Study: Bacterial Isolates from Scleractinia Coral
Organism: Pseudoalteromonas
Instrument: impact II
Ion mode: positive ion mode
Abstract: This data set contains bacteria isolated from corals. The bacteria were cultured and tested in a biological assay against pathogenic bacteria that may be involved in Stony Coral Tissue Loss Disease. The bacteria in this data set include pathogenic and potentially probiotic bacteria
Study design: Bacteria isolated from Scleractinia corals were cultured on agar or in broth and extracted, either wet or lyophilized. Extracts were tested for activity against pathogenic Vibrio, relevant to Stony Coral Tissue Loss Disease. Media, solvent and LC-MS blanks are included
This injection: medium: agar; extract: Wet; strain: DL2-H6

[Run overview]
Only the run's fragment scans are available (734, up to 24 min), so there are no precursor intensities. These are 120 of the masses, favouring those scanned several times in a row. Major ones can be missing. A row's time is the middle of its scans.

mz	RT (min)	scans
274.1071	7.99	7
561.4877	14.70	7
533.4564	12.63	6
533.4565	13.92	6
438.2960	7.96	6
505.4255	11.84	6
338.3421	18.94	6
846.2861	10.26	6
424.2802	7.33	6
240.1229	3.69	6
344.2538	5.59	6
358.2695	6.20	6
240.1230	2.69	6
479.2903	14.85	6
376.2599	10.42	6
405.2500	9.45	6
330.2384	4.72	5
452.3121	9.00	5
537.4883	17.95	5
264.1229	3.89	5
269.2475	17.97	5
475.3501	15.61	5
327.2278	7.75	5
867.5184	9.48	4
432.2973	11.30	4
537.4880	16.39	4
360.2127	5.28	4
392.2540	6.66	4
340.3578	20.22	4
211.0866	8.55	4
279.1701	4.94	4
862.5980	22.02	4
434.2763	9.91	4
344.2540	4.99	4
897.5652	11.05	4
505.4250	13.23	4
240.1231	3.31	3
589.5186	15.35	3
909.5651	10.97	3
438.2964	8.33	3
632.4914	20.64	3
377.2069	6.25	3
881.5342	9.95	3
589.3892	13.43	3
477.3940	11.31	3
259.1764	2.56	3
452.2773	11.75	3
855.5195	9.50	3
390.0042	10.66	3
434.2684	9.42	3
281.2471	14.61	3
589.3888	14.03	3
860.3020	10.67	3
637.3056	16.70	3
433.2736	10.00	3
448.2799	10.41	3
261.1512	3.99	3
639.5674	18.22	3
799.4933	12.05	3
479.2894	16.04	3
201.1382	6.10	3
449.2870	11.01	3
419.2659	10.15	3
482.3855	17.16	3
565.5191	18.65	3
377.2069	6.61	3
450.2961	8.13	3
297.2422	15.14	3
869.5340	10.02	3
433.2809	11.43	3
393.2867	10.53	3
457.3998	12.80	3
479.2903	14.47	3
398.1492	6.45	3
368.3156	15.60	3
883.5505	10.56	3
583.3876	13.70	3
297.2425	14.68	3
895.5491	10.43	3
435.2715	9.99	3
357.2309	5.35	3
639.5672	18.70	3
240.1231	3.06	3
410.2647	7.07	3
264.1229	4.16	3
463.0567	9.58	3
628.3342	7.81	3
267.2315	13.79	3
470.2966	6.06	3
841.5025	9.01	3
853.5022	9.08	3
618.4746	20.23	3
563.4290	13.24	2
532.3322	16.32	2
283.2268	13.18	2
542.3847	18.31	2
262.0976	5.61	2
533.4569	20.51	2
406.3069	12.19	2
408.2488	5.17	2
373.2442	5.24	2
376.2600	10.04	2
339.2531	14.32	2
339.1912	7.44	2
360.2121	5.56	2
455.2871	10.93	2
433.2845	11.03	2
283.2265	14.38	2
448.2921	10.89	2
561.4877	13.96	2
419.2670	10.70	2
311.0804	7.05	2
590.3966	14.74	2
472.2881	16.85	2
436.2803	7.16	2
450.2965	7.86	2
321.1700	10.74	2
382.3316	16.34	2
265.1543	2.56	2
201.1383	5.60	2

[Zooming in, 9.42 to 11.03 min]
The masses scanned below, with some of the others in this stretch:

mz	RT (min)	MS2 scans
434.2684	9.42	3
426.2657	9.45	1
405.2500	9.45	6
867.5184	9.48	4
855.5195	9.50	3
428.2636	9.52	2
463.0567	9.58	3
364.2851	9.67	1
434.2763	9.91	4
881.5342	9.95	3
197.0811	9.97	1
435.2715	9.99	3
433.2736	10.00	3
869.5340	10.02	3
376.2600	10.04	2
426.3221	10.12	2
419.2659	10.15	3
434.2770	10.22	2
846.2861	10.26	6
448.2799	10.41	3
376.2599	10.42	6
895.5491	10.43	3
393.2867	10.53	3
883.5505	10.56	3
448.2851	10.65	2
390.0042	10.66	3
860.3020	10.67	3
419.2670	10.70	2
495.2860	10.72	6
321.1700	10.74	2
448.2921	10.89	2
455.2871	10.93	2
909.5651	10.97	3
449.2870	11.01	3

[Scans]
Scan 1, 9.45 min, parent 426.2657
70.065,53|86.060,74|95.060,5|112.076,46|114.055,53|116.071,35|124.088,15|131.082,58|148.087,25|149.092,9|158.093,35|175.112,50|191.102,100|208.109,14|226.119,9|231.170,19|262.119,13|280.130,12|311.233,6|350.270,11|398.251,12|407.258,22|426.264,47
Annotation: Small ions: 116.071 C5H10NO2+, 114.055 C5H8NO2+, 112.076 C6H10NO+, 95.060 C5H7N2+, 86.060 C4H8NO+, 70.065 C4H8N+. Commonly read as 70.065 (proline immonium), though other structures fit.

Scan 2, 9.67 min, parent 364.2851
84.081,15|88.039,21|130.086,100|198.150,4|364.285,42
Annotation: The ion is C22H38NO3+.
Assigned peaks: 84.081: C5H10N+ | 88.039: C3H6NO2+ | 130.086: C6H12NO2+ | 364.285: precursor

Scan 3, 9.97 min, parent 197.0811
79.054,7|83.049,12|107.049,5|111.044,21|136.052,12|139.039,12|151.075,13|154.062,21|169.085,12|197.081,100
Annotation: Ion C10H13O4+, likely [M+H]+ of C10H12O4; structure open.
Possible structures for C10H12O4 [M+H]+ (probability): 2,6-dimethoxy-3,5-dimethylcyclohexa-2,5-diene-1,4-dione, COC1=C(C)C(=O)C(C)=C(OC)C1=O, p=0.06 | 4,5-dimethoxy-3,6-dimethylcyclohexa-3,5-diene-1,2-dione, COC1=C(C)C(=O)C(=O)C(C)=C1OC, p=0.04 | not listed, p=0.90
Assigned peaks: 79.054: C6H7+ (C4H6O4 lost) | 83.049: C5H7O+ (C5H6O3 lost) | 107.049: C7H7O+ (C3H6O3 lost) | 111.044: C6H7O2+ (C4H6O2 lost) | 136.052: C8H8O2+• | 139.039: C7H7O3+ (C3H6O lost) | 151.075: C9H11O2+ (CH2O2 lost) | 154.062: C8H10O3+• | 169.085: C9H13O3+ (CO lost) | 197.081: precursor

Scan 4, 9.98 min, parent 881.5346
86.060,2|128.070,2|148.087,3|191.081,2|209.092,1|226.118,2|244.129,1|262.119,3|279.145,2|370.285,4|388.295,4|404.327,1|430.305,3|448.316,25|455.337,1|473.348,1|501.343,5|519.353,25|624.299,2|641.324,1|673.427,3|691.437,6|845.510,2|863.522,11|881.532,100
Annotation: Mass differences fit H2O to 863.522. Small ions: 148.087 C8H10N3+, 86.060 C4H8NO+.

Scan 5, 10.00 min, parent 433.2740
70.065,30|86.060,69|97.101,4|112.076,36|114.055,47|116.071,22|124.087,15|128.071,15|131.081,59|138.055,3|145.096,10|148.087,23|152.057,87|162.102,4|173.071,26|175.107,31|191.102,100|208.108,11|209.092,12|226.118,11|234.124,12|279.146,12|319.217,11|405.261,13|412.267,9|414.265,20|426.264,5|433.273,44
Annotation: Small ions: 148.087 C8H10N3+, 145.096 C6H13N2O2+, 131.081 C5H11N2O2+, 128.071 C6H10NO2+, 116.071 C5H10NO2+, 114.055 C5H8NO2+, 86.060 C4H8NO+, 70.065 C4H8N+. Commonly read as 70.065 (proline immonium), though other structures fit.

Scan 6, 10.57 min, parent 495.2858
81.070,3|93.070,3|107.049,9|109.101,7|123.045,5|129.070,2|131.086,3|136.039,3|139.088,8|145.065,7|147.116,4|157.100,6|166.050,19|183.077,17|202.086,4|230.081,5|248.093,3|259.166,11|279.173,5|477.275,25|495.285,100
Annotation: Ion C29H39N2O5+, likely [M+H]+ of C29H38N2O5; structure open.
Possible structures for C29H38N2O5 [M+H]+ (probability): Ikarugamycin epoxide, CCC1C(C)CC2C3CC4C=CC(O)=C5C(=O)NC(CCCNC(=O)C=CCC4C3C3OC3C12)C5=O, p=0.17 | Xanthobaccin C, CCC1CC2CC3C4CC=CC(=O)NCCCC5NC(=O)C(=C5O)C(=O)C=CC4CC(=O)C3C2C1C, p=0.04 | not listed, p=0.79
Assigned peaks: 81.070: C6H9+ | 93.070: C7H9+ | 107.049: C7H7O+ | 109.101: C8H13+ | 123.045: C7H7O2+ | 129.070: C10H9+ | 131.086: C10H11+ | 136.039: C7H6NO2+ | 139.088: C7H11N2O+ | 145.065: C10H9O+ | 147.116: C11H15+ | 166.050: C8H8NO3+ | 183.077: C8H11N2O3+ | 202.086: C12H12NO2+ | 230.081: C13H12NO3+ | 248.093: C13H14NO4+ | 259.166: C12H23N2O4+ | 279.173: C20H23O+ | 477.275: C29H37N2O4+ (H2O lost) | 495.285: precursor

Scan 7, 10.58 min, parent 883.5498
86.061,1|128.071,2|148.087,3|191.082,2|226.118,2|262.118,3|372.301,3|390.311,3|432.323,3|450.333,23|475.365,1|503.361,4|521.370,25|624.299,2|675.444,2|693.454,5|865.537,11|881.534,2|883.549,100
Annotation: Mass differences fit H2O to 865.537. Small ions: 128.071 C6H10NO2+, 86.061 C4H8NO+.

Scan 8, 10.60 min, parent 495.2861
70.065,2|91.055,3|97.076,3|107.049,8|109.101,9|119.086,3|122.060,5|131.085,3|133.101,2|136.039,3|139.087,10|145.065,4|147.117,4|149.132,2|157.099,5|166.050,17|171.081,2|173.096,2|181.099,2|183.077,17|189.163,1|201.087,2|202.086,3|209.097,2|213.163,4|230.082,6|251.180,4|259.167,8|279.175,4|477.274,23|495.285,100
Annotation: Ion C29H39N2O5+, likely [M+H]+ of C29H38N2O5; structure open.
Possible structures for C29H38N2O5 [M+H]+ (probability): Ikarugamycin epoxide, CCC1C(C)CC2C3CC4C=CC(O)=C5C(=O)NC(CCCNC(=O)C=CCC4C3C3OC3C12)C5=O, p=0.17 | Xanthobaccin C, CCC1CC2CC3C4CC=CC(=O)NCCCC5NC(=O)C(=C5O)C(=O)C=CC4CC(=O)C3C2C1C, p=0.04 | not listed, p=0.79
Assigned peaks: 70.065: C4H8N+ | 91.055: C7H7+ | 97.076: C5H9N2+ | 107.049: C7H7O+ | 109.101: C8H13+ | 119.086: C9H11+ | 122.060: C7H8NO+ | 131.085: C10H11+ | 133.101: C10H13+ | 136.039: C7H6NO2+ | 139.087: C7H11N2O+ | 145.065: C10H9O+ | 147.117: C11H15+ | 149.132: C11H17+ | 166.050: C8H8NO3+ | 171.081: C12H11O+ | 173.096: C12H13O+ | 183.077: C8H11N2O3+ | 189.163: C14H21+ | 201.087: C8H13N2O4+ | 202.086: C12H12NO2+ | 209.097: C15H13O+ | 213.163: C16H21+ | 230.082: C13H12NO3+ | 251.180: C19H23+ | 279.175: C20H23O+ | 477.274: C29H37N2O4+ (H2O lost) | 495.285: precursor

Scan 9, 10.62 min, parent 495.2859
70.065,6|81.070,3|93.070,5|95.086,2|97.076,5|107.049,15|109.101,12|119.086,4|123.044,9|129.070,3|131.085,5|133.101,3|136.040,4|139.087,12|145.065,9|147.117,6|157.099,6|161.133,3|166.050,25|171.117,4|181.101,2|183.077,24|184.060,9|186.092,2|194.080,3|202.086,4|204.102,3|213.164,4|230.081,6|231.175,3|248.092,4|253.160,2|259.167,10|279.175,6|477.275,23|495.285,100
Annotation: Ion C29H39N2O5+, likely [M+H]+ of C29H38N2O5; structure open.
Possible structures for C29H38N2O5 [M+H]+ (probability): Ikarugamycin epoxide, CCC1C(C)CC2C3CC4C=CC(O)=C5C(=O)NC(CCCNC(=O)C=CCC4C3C3OC3C12)C5=O, p=0.18 | Xanthobaccin C, CCC1CC2CC3C4CC=CC(=O)NCCCC5NC(=O)C(=C5O)C(=O)C=CC4CC(=O)C3C2C1C, p=0.04 | not listed, p=0.78
Assigned peaks: 70.065: C4H8N+ | 81.070: C6H9+ | 93.070: C7H9+ | 95.086: C7H11+ | 97.076: C5H9N2+ | 107.049: C7H7O+ | 109.101: C8H13+ | 119.086: C9H11+ | 123.044: C7H7O2+ | 129.070: C10H9+ | 131.085: C10H11+ | 133.101: C10H13+ | 136.040: C7H6NO2+ | 139.087: C7H11N2O+ | 145.065: C10H9O+ | 147.117: C11H15+ | 161.133: C12H17+ | 166.050: C8H8NO3+ | 171.117: C13H15+ | 181.101: C14H13+ | 183.077: C8H11N2O3+ | 184.060: C8H10NO4+ | 194.080: C10H12NO3+ | 202.086: C12H12NO2+ | 204.102: C12H14NO2+ | 213.164: C16H21+ | 230.081: C13H12NO3+ | 231.175: C16H23O+ | 248.092: C13H14NO4+ | 253.160: C18H21O+ | 259.167: C12H23N2O4+ | 279.175: C20H23O+ | 477.275: C29H37N2O4+ (H2O lost) | 495.285: precursor

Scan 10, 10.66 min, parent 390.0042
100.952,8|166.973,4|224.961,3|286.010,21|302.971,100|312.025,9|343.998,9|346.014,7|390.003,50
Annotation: Tentative formulas, best first: C15H13KNO7S+, score 0.19.

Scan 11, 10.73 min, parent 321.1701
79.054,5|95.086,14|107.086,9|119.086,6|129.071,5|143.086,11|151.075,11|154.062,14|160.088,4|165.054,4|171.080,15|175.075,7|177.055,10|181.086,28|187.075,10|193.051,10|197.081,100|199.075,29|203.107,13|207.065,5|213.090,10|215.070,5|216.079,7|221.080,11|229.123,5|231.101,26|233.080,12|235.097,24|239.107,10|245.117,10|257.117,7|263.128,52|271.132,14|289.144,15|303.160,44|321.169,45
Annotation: Ion C18H25O5+, likely [M+H]+ of C18H24O5; structure open.
Possible structures for C18H24O5 [M+H]+ (probability): Pseudoalteromone A, COC1=C(OC)C(=O)C(CC=C(C)CCCC(C)=O)=C(C)C1=O, p=0.15 | COc1c(O)c(C)c2c(c1OC)OC(C)(CCCC(C)=O)C=C2 (in silico), p=0.03 | not listed, p=0.82
Assigned peaks: 79.054: C6H7+ | 95.086: C7H11+ | 107.086: C8H11+ | 119.086: C9H11+ | 129.071: C10H9+ (C8H16O5 lost) | 143.086: C11H11+ (C7H14O5 lost) | 151.075: C9H11O2+ (C9H14O3 lost) | 154.062: C8H10O3+• | 171.080: C12H11O+ (C6H14O4 lost) | 175.075: C11H11O2+ (C7H14O3 lost) | 177.055: C10H9O3+ (C8H16O2 lost) | 181.086: C10H13O3+ (C8H12O2 lost) | 187.075: C12H11O2+ (C6H14O3 lost) | 197.081: C10H13O4+ (C8H12O lost) | 203.107: C13H15O2+ (C5H10O3 lost) | 207.065: C11H11O4+ (C7H14O lost) | 221.080: C12H13O4+ (C6H12O lost) | 229.123: C15H17O2+ (C3H8O3 lost) | 231.101: C14H15O3+ (C4H10O2 lost) | 233.080: C13H13O4+ (C5H12O lost) | 235.097: C13H15O4+ (C5H10O lost) | 239.107: C16H15O2+ | 245.117: C15H17O3+ (C3H8O2 lost) | 257.117: C16H17O3+ | 263.128: C15H19O4+ (C3H6O lost) | 271.132: C17H19O3+ | 289.144: C17H21O4+ (CH4O lost) | 303.160: C18H23O4+ (H2O lost) | 321.169: precursor

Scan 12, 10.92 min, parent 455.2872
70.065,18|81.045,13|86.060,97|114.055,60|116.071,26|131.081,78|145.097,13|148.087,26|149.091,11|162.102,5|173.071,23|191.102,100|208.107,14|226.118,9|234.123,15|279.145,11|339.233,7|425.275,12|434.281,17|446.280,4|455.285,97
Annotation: Mass differences fit CH2O to 425.275. Small ions: 145.097 C6H13N2O2+, 131.081 C5H11N2O2+, 116.071 C5H10NO2+, 114.055 C5H8NO2+, 86.060 C4H8NO+, 81.045 C4H5N2+, 70.065 C4H8N+. Commonly read as 70.065 (proline immonium), though other structures fit.

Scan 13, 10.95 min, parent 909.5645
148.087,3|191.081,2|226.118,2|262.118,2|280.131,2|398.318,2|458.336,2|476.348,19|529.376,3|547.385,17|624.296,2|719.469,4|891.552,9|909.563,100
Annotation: Ion C44H77N8O12+, likely [M+H]+ of C44H76N8O12; structure open. A better scan would help confirm this.
Assigned peaks: 148.087: C8H10N3+ | 191.081: C10H11N2O2+ | 226.118: C10H16N3O3+ | 262.118: C13H16N3O3+ | 280.131: C14H14N7+ | 458.336: C27H44N3O3+ | 624.296: C27H42N7O10+ | 891.552: C44H75N8O11+ (H2O lost) | 909.563: precursor

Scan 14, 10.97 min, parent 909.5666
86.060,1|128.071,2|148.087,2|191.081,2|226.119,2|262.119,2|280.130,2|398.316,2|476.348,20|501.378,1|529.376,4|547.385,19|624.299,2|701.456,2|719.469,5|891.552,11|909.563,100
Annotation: Ion C44H77N8O12+, likely [M+H]+ of C44H76N8O12; structure open.
Possible structures for C44H76N8O12 [M+H]+ (probability): CCCCCCCC=CCCCCCCCC(=O)NC(Cc1cnc[nH]1)C(O)CC(O)CC(=O)NC(C)C(=O)NC(CCCN(O)C(C)=O)C(=O)NC(CCCN(O)C(C)=O)C(=O)O (in silico), p=0.11 | not listed, p=0.89
Assigned peaks: 86.060: C4H8NO+ | 128.071: C6H10NO2+ | 148.087: C8H10N3+ | 191.081: C10H11N2O2+ | 226.119: C10H16N3O3+ | 262.119: C13H16N3O3+ | 398.316: C25H40N3O+ | 891.552: C44H75N8O11+ (H2O lost) | 909.563: precursor

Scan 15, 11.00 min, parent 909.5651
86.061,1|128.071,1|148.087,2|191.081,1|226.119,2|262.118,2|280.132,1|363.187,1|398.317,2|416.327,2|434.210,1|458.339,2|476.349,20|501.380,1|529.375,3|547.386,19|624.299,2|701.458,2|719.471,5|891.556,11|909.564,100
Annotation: Ion C44H77N8O12+, likely [M+H]+ of C44H76N8O12; structure open.
Possible structures for C44H76N8O12 [M+H]+ (probability): CCCCCCCC=CCCCCCCCC(=O)NC(Cc1cnc[nH]1)C(O)CC(O)CC(=O)NC(C)C(=O)NC(CCCN(O)C(C)=O)C(=O)NC(CCCN(O)C(C)=O)C(=O)O (in silico), p=0.11 | not listed, p=0.89
Assigned peaks: 86.061: C4H8NO+ | 128.071: C6H10NO2+ | 148.087: C8H10N3+ | 191.081: C10H11N2O2+ | 226.119: C10H16N3O3+ | 262.118: C13H16N3O3+ | 398.317: C25H40N3O+ | 416.327: C25H42N3O2+ | 891.556: C44H75N8O11+ (H2O lost) | 909.564: precursor

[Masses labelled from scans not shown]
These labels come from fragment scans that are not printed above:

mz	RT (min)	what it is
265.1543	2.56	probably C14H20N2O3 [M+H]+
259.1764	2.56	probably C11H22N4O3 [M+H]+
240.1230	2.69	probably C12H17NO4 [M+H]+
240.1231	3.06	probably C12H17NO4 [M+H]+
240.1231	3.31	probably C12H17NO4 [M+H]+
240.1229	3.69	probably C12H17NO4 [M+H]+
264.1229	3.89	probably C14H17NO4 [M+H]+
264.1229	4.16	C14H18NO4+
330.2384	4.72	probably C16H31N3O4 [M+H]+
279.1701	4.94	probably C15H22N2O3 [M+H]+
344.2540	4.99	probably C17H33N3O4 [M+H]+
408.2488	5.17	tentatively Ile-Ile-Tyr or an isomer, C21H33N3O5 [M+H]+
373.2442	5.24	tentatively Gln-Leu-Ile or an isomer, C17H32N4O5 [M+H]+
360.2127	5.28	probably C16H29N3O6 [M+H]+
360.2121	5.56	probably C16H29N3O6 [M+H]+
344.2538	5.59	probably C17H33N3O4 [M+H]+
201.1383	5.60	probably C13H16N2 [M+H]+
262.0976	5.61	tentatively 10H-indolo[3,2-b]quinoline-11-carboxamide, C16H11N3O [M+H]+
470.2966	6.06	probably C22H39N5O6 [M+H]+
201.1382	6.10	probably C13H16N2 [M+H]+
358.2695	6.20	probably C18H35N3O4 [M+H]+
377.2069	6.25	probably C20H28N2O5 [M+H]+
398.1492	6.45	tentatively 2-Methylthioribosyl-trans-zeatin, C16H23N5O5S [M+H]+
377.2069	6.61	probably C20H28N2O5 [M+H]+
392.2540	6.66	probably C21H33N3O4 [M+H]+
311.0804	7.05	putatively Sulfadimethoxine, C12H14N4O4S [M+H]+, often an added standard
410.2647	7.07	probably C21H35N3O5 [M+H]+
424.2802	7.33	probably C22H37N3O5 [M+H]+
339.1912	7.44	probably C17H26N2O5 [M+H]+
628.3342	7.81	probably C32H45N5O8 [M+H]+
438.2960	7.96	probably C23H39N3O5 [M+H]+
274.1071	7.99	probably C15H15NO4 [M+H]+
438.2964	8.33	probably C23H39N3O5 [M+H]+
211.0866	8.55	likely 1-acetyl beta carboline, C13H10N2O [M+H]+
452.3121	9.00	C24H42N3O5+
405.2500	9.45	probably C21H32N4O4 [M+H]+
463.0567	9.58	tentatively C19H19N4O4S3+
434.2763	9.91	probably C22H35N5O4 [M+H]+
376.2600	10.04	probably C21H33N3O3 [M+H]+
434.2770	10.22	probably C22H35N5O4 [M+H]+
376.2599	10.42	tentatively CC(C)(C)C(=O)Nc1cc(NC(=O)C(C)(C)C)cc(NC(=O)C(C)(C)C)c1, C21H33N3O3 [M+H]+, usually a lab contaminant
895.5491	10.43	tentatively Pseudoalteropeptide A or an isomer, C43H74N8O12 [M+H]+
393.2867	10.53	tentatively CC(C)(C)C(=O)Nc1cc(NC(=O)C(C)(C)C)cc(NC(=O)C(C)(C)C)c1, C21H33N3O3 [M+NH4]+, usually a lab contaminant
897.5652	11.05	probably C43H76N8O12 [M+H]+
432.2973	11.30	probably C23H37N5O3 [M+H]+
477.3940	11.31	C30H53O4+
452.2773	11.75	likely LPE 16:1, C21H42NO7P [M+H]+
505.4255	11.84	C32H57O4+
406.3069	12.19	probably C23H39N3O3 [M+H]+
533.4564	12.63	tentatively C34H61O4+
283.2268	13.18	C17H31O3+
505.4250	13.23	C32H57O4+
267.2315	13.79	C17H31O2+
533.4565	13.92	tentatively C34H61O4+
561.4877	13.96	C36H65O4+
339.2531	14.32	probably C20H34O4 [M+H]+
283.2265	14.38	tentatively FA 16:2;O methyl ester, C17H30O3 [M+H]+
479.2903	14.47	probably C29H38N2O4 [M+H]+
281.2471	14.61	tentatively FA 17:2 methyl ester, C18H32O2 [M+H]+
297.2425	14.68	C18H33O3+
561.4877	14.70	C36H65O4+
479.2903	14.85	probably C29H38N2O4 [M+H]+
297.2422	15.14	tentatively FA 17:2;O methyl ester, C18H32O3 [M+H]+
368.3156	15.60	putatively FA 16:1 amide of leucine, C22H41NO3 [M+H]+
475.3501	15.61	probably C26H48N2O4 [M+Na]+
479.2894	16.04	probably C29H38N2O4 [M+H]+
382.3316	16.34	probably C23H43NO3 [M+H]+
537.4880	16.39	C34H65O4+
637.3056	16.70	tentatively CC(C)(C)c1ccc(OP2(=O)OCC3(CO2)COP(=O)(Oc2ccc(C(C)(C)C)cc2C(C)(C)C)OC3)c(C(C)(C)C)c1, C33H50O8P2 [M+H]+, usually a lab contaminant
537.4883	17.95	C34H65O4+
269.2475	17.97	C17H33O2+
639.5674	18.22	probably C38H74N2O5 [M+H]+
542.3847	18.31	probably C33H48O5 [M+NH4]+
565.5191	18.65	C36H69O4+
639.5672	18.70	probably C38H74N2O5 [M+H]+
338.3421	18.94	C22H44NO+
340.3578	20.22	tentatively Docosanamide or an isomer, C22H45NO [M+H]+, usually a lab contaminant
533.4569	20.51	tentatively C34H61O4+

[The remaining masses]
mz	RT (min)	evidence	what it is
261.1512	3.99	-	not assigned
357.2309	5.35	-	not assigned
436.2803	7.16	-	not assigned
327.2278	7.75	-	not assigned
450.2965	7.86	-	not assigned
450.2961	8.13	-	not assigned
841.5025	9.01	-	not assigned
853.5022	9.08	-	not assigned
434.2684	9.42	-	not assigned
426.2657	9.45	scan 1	not assigned
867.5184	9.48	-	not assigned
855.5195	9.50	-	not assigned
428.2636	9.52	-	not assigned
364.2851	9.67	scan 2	C22H38NO3+
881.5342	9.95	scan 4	not assigned
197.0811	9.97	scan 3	probably C10H12O4 [M+H]+
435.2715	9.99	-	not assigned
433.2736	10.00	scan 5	not assigned
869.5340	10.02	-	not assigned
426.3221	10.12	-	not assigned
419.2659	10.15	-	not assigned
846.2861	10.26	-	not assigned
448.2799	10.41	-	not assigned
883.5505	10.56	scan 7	not assigned
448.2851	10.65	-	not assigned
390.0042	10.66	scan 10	not assigned
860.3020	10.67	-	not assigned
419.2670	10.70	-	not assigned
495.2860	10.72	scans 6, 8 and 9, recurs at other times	probably C29H38N2O5 [M+H]+ (perhaps background, or a peak's tail)
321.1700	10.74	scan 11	probably C18H24O5 [M+H]+
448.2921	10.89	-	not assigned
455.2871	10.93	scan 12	not assigned
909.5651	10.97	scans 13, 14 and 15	probably C44H76N8O12 [M+H]+
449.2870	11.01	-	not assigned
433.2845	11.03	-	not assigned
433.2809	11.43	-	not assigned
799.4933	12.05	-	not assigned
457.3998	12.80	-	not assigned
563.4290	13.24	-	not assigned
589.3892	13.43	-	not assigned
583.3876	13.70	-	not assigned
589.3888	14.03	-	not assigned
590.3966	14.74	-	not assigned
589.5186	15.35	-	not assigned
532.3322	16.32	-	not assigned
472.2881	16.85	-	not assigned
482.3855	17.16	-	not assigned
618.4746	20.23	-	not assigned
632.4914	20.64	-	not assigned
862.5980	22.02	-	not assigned